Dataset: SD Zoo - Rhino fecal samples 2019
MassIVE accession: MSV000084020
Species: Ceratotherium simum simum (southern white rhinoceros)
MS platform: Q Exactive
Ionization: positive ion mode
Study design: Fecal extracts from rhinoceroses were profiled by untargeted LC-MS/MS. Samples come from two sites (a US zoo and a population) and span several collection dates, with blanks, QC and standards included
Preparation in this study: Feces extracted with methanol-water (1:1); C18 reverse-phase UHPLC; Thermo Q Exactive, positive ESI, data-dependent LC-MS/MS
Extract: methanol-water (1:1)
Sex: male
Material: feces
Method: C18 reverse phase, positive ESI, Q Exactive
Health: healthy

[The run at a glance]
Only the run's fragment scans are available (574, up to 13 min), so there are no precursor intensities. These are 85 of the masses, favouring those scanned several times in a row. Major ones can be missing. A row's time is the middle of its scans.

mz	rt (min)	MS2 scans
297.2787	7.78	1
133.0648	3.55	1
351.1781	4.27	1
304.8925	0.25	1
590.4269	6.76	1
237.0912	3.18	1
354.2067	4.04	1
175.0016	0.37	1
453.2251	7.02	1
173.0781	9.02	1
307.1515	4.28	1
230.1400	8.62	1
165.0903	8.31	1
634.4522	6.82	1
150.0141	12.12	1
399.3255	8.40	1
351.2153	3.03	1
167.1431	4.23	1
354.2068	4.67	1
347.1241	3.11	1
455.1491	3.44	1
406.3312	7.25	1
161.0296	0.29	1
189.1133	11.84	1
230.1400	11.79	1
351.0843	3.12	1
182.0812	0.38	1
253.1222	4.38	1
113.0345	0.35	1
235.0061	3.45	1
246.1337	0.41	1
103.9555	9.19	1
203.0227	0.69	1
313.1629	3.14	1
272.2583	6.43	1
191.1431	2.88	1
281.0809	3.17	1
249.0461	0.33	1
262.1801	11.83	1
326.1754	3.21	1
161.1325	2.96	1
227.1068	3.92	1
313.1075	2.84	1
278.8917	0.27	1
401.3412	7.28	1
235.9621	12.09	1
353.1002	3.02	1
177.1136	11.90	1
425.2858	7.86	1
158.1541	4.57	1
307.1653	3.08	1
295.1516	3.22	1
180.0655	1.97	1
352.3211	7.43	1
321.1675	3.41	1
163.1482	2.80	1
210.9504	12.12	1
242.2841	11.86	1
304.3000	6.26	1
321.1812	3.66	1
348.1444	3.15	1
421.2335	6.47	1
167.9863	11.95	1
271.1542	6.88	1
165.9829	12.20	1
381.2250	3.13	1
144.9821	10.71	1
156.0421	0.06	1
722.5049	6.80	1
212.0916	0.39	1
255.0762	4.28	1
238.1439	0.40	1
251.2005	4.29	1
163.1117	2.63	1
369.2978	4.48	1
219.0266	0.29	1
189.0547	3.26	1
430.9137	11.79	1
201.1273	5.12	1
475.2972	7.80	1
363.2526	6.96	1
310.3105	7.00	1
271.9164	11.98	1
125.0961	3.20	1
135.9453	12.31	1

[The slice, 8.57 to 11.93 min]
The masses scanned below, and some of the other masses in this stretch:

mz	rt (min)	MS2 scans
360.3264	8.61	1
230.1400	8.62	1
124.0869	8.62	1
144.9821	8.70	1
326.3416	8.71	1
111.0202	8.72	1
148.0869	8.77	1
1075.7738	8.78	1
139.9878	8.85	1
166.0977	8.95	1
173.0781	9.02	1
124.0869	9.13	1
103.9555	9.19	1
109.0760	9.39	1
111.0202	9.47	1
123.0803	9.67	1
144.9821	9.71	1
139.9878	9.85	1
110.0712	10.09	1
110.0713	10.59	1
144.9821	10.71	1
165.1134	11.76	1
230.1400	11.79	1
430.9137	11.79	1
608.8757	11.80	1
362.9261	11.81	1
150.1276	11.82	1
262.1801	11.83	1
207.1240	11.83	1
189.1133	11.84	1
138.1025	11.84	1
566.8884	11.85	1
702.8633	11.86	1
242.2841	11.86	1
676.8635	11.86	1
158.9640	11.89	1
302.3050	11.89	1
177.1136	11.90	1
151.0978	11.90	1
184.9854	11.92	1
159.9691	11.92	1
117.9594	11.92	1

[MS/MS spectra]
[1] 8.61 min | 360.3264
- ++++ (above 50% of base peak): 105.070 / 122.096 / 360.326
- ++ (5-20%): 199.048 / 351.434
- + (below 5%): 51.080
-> Fragments: 122.096 C8H12N+, 105.070 C8H9+. [M+H]+ of C24H41NO; a weak lead is C16 0 N-Acyl 2-phenylethylamine, CCCCCCCCCCCCCCCC(=O)NCCc1ccccc1 or something close to it. Confidence 0.63.

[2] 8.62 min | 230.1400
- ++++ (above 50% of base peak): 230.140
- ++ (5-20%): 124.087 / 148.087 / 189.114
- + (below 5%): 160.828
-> Ion formula C12H16N5+; adduct and structure open. Confidence 0.99.

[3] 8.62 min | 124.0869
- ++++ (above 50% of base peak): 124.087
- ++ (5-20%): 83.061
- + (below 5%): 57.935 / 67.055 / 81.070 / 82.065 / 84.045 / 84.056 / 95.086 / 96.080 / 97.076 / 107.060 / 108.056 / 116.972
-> Fragments: 107.060 C6H7N2+, 83.061 C4H7N2+, 67.055 C5H7+. Ion formula C6H10N3+; adduct and structure open. Confidence 1.00. Class: Diazines.

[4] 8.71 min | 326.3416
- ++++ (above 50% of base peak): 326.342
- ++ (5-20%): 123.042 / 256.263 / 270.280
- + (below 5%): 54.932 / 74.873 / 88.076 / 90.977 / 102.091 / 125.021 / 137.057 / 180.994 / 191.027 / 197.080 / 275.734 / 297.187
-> Mass differences fit C4H8 to 270.280. [M+H]+ of C21H43NO; a weak lead is N-(3-methylbutyl)hexadecanamide, CCCCCCCCCCCCCCCC(=O)NCCC(C)C or something close to it.

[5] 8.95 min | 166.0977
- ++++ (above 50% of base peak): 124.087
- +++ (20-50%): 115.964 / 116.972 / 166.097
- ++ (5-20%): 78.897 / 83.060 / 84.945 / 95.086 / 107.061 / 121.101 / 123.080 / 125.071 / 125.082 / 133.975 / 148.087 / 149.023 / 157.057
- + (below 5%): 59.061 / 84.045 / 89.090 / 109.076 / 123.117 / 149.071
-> Fragment formulas: 148.087 C8H10N3+, 124.087 C6H10N3+, 107.061 C6H7N2+. Likely formula C8H11N3O ([M+H]+, ion C8H12N3O+). Confidence 0.93.

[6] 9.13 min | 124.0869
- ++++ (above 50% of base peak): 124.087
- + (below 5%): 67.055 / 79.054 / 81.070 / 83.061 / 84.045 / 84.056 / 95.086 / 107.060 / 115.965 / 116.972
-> Fragments: 107.060 C6H7N2+, 84.056 C3H6N3+, 83.061 C4H7N2+, 67.055 C5H7+. Ion formula C6H10N3+; adduct and structure open. Confidence 1.00. Class: Diazines.

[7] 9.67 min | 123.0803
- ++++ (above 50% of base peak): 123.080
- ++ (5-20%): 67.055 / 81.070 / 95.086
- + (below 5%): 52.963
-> Fragments: 95.086 C7H11+, 81.070 C6H9+. Likely formula C8H10O ([M+H]+, ion C8H11O+). Confidence 0.96.
Possible structures for C8H10O [M+H]+ (probability):
18% 4-Ethylphenol, CCc1ccc(O)cc1
4% 2-Phenylethanol, OCCc1ccccc1
3% 2-Ethylphenol, CCc1ccccc1O
3% 2-Methylbenzyl alcohol, Cc1ccccc1CO
72% something else

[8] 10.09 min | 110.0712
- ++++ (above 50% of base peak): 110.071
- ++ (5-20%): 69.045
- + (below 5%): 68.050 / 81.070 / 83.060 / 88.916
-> Peaks explained: 69.045 C3H5N2+, 68.050 C4H6N+. Ion formula C5H8N3+; adduct and structure open. Confidence 1.00.

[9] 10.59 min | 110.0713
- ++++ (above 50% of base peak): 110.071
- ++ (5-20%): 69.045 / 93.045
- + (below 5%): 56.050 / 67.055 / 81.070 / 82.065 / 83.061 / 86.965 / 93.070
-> Fragment formulas: 93.045 C5H5N2+, 69.045 C3H5N2+. Ion formula C5H8N3+; adduct and structure open. Confidence 1.00.

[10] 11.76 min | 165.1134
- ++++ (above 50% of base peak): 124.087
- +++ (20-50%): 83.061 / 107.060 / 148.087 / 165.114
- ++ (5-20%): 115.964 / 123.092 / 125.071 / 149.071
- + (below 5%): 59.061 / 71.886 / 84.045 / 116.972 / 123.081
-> Assigned ions: 148.087 C8H10N3+, 124.087 C6H10N3+, 107.060 C6H7N2+, 83.061 C4H7N2+. Ion formula C8H13N4+; adduct and structure open. Confidence 1.00.

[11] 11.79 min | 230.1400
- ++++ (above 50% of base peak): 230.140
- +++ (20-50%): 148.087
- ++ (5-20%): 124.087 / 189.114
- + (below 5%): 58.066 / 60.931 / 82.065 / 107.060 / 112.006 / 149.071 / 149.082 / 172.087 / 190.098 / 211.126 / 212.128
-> Assigned product ions: 189.114 C10H13N4+, 148.087 C8H10N3+, 124.087 C6H10N3+, 107.060 C6H7N2+. Likely formula C12H15N5 ([M+H]+, ion C12H16N5+). Confidence 0.91.
Possible structures for C12H15N5 [M+H]+ (probability):
6% Cc1cc(Nc2nc(C)cc(C)n2)nc(C)n1 (in silico)
5% Cc1cc(C)nc(Nc2nc(C)cc(C)n2)n1
4% Cc1cc(Nc2cc(C)nc(C)n2)nc(C)n1
85% something else

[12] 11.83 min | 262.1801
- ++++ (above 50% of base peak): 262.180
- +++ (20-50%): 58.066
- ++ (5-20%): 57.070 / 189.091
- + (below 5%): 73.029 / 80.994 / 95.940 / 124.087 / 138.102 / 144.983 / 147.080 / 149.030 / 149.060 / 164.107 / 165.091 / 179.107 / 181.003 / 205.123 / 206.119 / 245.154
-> Fragment formulas: 189.091 C12H13O2+, 58.066 C3H8N+, 57.070 C4H9+. Ion formula C16H24NO2+; adduct and structure open. Confidence 1.00.

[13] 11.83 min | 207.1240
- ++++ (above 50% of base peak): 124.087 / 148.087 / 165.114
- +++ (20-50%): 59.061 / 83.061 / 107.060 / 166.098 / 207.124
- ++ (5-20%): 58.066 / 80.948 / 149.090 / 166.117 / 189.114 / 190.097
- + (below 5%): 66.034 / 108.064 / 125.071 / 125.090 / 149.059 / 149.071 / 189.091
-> Fragments: 165.114 C8H13N4+, 148.087 C8H10N3+, 124.087 C6H10N3+. Ion formula C10H15N4O+; adduct and structure open. Confidence 0.99.

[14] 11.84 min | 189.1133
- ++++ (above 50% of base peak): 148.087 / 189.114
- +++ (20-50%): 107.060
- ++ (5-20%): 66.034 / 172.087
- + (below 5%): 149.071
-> Fragment formulas: 172.087 C10H10N3+, 148.087 C8H10N3+, 107.060 C6H7N2+. Ion formula C10H13N4+; adduct and structure open. May be an in-source fragment. Confidence 0.99.

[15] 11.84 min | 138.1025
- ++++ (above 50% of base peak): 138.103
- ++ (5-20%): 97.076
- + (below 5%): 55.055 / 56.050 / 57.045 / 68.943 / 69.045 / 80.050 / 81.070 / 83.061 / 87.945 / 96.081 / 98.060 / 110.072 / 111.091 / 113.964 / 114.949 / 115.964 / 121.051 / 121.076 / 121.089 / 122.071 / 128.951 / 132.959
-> Peaks explained: 121.076 C7H9N2+, 97.076 C5H9N2+, 57.045 C2H5N2+. Ion formula C7H12N3+; adduct and structure open. Confidence 1.00.

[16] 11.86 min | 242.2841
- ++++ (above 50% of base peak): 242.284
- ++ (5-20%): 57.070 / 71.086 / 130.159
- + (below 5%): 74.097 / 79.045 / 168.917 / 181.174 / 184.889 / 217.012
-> Peaks explained: 71.086 C5H11+, 57.070 C4H9+. Ion formula C16H36N+; adduct and structure open. Confidence 1.00.

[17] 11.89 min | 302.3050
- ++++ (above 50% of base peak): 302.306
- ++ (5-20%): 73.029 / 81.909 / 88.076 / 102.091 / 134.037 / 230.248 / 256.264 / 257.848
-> Peaks explained: 256.264 C16H34NO+, 230.248 C14H32NO+, 73.029 C3H5O2+. Ion formula C18H40NO2+; adduct and structure open. Confidence 1.00.

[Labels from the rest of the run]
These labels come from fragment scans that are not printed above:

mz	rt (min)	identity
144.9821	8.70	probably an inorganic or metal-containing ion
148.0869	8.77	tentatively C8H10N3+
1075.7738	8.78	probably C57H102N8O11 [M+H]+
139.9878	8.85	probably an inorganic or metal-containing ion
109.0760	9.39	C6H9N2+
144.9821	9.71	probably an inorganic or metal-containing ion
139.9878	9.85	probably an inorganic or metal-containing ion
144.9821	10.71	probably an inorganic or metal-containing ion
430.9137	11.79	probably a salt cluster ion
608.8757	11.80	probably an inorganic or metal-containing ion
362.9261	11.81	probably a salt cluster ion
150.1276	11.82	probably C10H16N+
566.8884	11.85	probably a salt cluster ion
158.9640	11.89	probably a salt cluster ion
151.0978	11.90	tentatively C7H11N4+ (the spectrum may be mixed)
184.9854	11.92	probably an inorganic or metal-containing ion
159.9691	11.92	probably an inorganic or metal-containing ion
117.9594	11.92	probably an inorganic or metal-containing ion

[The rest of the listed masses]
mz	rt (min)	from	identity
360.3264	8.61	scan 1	tentatively C16 0 N-Acyl 2-phenylethylamine or an isomer, C24H41NO [M+H]+
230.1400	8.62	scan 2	C12H16N5+
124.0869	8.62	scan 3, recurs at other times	C6H10N3+ (perhaps background, or a peak's tail)
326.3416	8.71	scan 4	tentatively N-(3-methylbutyl)hexadecanamide or an isomer, C21H43NO [M+H]+
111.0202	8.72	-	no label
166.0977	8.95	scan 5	probably C8H11N3O [M+H]+
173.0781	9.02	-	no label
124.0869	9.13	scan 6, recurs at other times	C6H10N3+ (perhaps background, or a peak's tail)
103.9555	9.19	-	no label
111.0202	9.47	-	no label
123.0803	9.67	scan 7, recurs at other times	probably C8H10O [M+H]+ (perhaps background, or a peak's tail)
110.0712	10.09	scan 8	C5H8N3+
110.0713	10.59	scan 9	C5H8N3+
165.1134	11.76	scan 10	C8H13N4+
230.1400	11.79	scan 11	probably C12H15N5 [M+H]+
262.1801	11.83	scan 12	C16H24NO2+
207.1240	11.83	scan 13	C10H15N4O+
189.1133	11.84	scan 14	C10H13N4+
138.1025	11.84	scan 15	C7H12N3+
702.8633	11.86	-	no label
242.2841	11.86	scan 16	C16H36N+
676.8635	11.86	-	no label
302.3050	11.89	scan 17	C18H40NO2+
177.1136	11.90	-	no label